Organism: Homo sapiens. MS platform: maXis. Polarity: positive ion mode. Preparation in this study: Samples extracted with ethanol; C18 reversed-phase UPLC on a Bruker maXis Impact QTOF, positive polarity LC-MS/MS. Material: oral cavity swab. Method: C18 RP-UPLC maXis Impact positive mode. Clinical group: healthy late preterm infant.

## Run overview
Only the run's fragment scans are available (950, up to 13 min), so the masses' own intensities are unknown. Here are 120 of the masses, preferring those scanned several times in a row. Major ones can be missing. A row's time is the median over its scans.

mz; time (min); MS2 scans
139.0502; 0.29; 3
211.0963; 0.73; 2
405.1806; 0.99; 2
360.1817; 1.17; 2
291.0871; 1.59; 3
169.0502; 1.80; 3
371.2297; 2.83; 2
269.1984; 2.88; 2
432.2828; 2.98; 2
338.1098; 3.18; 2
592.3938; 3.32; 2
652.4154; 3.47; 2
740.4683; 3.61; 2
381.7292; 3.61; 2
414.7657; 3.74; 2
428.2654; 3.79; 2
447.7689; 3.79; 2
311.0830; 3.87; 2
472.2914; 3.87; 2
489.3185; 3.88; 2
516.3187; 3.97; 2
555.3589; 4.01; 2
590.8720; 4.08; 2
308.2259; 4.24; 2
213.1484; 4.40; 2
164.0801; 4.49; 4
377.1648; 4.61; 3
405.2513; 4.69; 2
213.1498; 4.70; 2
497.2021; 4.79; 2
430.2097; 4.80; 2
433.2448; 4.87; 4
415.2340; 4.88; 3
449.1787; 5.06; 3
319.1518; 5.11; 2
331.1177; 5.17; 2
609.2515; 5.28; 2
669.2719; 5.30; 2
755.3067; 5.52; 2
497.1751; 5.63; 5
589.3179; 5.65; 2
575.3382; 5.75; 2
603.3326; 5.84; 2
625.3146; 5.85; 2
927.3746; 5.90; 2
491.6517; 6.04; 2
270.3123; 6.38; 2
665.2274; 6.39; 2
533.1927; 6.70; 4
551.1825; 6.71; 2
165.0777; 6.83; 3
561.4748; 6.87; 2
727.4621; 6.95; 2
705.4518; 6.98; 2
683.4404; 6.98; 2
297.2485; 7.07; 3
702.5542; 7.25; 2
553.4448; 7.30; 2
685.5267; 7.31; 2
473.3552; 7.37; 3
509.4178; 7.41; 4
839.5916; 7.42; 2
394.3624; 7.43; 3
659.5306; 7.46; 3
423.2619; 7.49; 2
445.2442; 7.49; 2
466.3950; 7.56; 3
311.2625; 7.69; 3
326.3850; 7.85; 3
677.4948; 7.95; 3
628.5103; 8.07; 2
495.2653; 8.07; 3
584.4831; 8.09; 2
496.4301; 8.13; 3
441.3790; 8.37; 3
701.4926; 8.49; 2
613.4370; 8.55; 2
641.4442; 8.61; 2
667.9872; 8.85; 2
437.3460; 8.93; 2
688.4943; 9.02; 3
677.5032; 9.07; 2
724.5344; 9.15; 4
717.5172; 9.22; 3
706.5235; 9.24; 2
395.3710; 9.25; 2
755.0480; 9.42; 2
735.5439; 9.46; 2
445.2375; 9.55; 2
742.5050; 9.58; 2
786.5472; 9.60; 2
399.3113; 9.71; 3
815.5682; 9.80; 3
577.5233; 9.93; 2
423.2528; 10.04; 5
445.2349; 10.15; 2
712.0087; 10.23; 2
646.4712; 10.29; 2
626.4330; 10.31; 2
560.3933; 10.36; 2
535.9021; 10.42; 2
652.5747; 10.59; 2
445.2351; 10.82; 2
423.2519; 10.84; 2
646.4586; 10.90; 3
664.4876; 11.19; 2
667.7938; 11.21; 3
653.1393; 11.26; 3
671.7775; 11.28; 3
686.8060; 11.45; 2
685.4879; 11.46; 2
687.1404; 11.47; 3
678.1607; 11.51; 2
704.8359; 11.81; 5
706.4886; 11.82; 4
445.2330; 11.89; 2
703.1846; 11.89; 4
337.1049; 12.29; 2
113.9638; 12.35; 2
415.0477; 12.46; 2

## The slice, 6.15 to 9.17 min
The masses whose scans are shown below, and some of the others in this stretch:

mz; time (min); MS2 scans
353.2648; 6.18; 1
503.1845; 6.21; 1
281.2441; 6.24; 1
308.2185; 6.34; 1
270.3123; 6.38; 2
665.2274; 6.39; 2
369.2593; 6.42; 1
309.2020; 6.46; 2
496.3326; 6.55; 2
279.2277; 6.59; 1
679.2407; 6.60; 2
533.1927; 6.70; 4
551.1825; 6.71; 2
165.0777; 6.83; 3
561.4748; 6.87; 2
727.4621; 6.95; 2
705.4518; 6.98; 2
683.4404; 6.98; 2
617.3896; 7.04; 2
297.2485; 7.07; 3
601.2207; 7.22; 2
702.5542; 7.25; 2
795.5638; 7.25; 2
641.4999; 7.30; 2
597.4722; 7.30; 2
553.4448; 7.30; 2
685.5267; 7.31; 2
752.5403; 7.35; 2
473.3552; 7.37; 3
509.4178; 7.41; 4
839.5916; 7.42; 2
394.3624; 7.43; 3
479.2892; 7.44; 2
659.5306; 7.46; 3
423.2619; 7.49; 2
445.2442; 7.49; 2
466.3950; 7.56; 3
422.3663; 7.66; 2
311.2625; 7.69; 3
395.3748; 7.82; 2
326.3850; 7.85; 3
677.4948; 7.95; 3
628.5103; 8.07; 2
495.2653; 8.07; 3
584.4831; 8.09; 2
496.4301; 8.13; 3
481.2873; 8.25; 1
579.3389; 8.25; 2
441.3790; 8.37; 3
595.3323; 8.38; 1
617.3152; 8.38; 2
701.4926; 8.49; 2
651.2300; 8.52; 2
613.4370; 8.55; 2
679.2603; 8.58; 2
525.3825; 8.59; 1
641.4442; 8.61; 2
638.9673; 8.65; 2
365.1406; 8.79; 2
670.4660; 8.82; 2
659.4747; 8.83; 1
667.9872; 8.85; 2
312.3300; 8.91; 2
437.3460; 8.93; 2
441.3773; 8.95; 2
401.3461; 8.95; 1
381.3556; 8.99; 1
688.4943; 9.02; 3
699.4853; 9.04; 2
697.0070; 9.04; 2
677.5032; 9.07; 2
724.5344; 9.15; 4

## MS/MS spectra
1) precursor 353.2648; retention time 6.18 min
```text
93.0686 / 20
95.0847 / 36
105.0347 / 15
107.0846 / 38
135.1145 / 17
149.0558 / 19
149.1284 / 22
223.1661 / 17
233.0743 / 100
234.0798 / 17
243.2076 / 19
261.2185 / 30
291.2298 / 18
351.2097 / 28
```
Fragments with one fitting formula: 149.1284 C6H17N2O2+.

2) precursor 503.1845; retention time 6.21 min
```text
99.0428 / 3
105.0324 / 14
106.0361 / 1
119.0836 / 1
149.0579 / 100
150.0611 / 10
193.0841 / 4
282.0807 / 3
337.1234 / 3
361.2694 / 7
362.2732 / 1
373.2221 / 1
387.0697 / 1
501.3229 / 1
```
Formula candidates: C24H33NaO8P+, score 0.22.

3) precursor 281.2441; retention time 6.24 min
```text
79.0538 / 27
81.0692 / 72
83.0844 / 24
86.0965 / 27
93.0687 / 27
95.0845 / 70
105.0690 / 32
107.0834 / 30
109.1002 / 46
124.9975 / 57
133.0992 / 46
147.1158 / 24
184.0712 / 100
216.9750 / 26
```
Unknown.

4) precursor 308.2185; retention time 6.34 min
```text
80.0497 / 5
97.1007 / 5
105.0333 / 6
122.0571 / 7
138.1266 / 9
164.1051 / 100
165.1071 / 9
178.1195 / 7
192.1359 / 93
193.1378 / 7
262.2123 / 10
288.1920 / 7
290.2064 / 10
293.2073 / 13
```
Losses from the precursor: H2O to 290.2064. Fragments with one fitting formula: 80.0497 C5H6N+.

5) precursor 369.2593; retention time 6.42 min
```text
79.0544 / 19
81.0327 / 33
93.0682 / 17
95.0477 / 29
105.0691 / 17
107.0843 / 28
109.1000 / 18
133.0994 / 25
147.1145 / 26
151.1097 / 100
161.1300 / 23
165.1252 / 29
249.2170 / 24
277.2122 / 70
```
Fragments with one fitting formula: 79.0544 C6H7+.

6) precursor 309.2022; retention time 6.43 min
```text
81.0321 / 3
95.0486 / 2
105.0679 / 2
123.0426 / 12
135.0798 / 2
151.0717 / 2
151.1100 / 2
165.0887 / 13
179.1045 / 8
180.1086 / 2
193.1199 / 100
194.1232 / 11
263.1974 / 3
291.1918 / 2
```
Formula candidates: C13H29N2O6+, score 0.10.

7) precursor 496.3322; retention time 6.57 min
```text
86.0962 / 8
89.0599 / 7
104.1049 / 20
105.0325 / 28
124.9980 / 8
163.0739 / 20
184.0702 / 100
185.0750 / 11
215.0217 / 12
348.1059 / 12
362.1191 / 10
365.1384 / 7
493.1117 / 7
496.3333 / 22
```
Fragments with one fitting formula: 89.0599 C4H9O2+, 86.0962 C5H12N+.

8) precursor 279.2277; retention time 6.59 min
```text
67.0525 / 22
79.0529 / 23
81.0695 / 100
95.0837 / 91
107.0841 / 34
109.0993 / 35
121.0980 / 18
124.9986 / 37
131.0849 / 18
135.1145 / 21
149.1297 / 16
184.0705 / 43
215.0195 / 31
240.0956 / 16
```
Not annotated.

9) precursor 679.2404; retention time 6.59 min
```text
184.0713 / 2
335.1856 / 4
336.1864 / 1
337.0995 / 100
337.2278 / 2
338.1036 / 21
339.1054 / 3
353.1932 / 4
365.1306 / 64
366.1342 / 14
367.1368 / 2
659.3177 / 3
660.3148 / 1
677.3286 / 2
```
Formula candidates: C34H40NaO13+, score 0.20.

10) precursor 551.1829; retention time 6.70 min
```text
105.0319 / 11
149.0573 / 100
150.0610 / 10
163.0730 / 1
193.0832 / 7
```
Formula candidates: C28H33NaO8P+, score 0.11.

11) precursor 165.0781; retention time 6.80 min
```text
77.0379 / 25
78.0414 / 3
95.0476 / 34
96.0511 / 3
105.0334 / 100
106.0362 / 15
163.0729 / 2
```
Formula candidates: C7H9N4O+, score 0.89.

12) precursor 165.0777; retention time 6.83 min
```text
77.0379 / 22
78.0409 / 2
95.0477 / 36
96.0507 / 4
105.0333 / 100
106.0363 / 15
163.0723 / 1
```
Level 4: C7H9N4O+.
Fragment ions: 95.0477 C4H5N3+•

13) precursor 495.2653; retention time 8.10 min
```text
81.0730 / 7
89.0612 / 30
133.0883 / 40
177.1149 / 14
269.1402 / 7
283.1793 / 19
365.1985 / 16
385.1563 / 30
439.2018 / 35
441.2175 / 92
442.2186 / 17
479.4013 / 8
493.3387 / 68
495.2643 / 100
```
Losses from the precursor: C4H8 to 439.2018. Fragments with one fitting formula: 89.0612 C4H9O2+. Often a marker: 89.0612 (polyethylene glycol unit); isomers are possible.

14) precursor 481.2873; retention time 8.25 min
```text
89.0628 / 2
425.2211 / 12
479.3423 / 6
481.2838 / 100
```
Best ion formula, uncertain: C32H37N2O2+. A better scan would help confirm this.

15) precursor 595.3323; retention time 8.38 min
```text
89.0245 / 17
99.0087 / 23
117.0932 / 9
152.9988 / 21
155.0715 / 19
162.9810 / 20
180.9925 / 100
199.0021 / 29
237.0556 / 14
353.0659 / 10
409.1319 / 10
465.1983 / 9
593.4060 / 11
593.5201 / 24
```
Fragments with one fitting formula: 155.0715 C8H11O3+, 99.0087 C4H3O3+, 89.0245 C3H5O3+.

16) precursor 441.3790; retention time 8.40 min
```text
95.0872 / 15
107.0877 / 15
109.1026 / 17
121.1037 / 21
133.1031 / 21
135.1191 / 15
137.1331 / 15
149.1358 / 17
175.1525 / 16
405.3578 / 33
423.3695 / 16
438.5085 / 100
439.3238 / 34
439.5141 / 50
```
Losses from the precursor: H2O to 423.3695, 2 H2O to 405.3578. Fragments with one fitting formula: 137.1331 C10H17+, 109.1026 C8H13+.

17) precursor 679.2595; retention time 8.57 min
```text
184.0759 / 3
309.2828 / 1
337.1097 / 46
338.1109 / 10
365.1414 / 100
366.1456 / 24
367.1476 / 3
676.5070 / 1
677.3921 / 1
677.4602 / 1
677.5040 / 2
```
Formula candidates: C28H43N2O17+, score 0.08.

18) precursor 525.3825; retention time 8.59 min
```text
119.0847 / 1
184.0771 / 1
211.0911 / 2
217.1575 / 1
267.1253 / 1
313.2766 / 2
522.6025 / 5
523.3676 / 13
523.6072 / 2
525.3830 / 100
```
Best ion formula, uncertain: C28H54NaO7+. A better scan would help confirm this.

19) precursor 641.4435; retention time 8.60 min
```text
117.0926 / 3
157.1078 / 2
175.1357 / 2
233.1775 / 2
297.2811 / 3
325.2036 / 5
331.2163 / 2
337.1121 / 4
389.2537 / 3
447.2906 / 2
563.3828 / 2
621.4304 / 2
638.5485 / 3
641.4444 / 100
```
Fragments with one fitting formula: 117.0926 C6H13O2+.

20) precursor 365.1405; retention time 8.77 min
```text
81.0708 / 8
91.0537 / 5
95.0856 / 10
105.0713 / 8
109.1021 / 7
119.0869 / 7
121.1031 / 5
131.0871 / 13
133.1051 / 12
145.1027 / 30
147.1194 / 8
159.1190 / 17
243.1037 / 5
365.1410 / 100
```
Best ion formula, uncertain: C22H21O5+. (p = 0.64).
Fragment ions: 81.0708 C6H9+ | 91.0537 C7H7+ | 95.0856 C7H11+ | 105.0713 C8H9+ | 109.1021 C8H13+ | 119.0869 C9H11+ | 131.0871 C10H11+ | 145.1027 C11H13+ | 243.1037 C15H15O3+ | 365.1410 C22H21O5+ precursor

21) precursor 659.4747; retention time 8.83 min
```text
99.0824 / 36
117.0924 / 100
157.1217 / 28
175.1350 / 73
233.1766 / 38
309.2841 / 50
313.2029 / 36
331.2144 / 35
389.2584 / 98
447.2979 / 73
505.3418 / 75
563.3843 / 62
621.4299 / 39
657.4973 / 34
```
Fragments with one fitting formula: 117.0924 C6H13O2+.

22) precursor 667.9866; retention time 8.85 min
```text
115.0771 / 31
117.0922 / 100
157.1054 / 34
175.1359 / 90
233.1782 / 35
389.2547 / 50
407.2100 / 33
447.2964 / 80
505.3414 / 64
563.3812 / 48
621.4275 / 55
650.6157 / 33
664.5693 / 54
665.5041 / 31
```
Fragments with one fitting formula: 117.0922 C6H13O2+, 115.0771 C6H11O2+.

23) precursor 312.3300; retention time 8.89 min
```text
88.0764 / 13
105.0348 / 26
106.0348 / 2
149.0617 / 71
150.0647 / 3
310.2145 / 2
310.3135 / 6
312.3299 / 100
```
The ion is C20H42NO+. A better scan would help confirm this.

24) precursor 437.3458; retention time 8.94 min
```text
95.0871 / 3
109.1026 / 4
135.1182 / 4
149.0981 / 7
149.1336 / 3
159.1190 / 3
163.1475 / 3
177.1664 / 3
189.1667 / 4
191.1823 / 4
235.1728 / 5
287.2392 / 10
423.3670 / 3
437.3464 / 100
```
The ion is C30H45O2+. A better scan would help confirm this.

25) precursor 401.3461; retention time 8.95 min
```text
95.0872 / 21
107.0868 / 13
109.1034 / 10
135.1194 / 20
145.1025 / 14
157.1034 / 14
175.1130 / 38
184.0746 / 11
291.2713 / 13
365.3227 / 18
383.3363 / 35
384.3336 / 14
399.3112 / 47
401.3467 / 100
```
The ion is C27H45O2+. A better scan would help confirm this.

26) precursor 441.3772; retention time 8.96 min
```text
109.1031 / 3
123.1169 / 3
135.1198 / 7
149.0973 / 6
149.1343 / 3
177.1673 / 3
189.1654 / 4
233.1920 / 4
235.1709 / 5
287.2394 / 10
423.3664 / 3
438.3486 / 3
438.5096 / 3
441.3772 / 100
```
[M+H]+ of C30H48O2, probably 11-oxo-alpha-amyrin, CC1CCC2(C)CCC3(C)C(=CC(=O)C4C5(C)CCC(O)C(C)(C)C5CCC43C)C2C1C. (p = 0.71).
Structure candidates for C30H48O2 [M+H]+, most likely first: 11-oxo-alpha-amyrin, CC1CCC2(C)CCC3(C)C(=CC(=O)C4C5(C)CCC(O)C(C)(C)C5CCC43C)C2C1C: 0.71 | 11-oxo-beta-amyrin, CC1(C)CCC2(C)CCC3(C)C(=CC(=O)C4C5(C)CCC(O)C(C)(C)C5CCC43C)C2C1: 0.16 | none of these: 0.13
Fragment ions: 123.1169 C9H15+ | 149.0973 C10H13O+ | 149.1343 C11H17+ | 189.1654 C14H21+ | 233.1920 C16H25O+ | 235.1709 C15H23O2+ | 287.2394 C20H31O+ | 423.3664 C30H47O+ (H2O lost) | 441.3772 C30H49O2+ precursor

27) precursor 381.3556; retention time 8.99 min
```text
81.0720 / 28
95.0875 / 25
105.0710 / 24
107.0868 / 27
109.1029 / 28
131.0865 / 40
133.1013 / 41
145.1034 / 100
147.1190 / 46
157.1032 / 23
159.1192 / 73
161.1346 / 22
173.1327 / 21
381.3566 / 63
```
Best ion formula, uncertain: C28H45+. A better scan would help confirm this. Some main peaks are unassigned, so the spectrum may be mixed.

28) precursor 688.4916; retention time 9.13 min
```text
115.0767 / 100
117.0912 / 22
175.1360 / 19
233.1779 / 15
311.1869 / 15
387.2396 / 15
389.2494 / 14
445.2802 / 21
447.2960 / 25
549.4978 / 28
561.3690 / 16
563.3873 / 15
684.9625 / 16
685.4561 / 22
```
Fragments with one fitting formula: 115.0767 C6H11O2+.

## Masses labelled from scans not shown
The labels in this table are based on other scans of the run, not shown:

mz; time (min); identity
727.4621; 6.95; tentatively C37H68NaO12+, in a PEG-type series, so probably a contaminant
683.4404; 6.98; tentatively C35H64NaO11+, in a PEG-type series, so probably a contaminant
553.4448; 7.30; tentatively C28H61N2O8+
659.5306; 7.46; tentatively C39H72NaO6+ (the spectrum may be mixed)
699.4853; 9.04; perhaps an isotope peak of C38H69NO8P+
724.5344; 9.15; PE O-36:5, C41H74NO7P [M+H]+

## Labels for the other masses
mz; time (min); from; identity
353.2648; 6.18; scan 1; unassigned
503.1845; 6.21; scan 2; unassigned
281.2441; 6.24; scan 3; unassigned
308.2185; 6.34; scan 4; unassigned
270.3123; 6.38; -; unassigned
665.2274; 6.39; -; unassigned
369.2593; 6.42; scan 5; unassigned
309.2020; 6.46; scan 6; unassigned
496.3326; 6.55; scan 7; unassigned
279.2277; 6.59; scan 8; unassigned
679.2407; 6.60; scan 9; unassigned
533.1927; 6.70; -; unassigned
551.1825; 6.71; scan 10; unassigned
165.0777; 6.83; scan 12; C7H9N4O+
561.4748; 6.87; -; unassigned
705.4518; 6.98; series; likely an ethoxylated polymer, in a series with steps of C2H4O
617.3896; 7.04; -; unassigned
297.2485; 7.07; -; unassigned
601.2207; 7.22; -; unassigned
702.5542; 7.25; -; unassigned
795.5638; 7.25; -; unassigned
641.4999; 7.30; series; likely an ethoxylated polymer, in a series with steps of C2H4O
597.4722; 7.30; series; likely an ethoxylated polymer, in a series with steps of C2H4O
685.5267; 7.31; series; likely an ethoxylated polymer, in a series with steps of C2H4O
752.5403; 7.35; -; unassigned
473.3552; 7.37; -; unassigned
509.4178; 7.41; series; likely an ethoxylated polymer, in a series with steps of C2H4O
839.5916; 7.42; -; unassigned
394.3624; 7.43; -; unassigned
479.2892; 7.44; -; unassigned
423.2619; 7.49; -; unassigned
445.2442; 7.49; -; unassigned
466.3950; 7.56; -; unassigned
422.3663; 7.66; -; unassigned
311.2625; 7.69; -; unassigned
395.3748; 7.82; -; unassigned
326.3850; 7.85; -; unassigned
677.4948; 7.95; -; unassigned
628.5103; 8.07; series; likely an ethoxylated polymer, in a series with steps of C2H4O
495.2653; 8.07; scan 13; unassigned
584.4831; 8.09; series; likely an ethoxylated polymer, in a series with steps of C2H4O
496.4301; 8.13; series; likely an ethoxylated polymer, in a series with steps of C2H4O
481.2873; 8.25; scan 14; tentatively C32H37N2O2+
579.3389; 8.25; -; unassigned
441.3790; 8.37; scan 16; unassigned
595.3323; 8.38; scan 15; unassigned
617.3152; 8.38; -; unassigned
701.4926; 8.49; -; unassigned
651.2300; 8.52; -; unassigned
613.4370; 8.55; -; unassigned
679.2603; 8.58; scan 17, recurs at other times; unassigned (perhaps background, or a peak's tail)
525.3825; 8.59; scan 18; tentatively C28H54NaO7+
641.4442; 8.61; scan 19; unassigned
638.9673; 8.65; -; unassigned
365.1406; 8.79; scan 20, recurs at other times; tentatively C22H21O5+ (perhaps background, or a peak's tail)
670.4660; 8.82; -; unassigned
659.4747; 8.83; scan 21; unassigned
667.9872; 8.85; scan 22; unassigned
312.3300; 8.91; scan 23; probably C20H42NO+
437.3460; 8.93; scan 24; probably C30H45O2+
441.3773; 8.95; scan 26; likely 11-oxo-alpha-amyrin, C30H48O2 [M+H]+
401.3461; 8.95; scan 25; probably C27H45O2+
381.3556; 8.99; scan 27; tentatively C28H45+ (the spectrum may be mixed)
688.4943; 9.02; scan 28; unassigned
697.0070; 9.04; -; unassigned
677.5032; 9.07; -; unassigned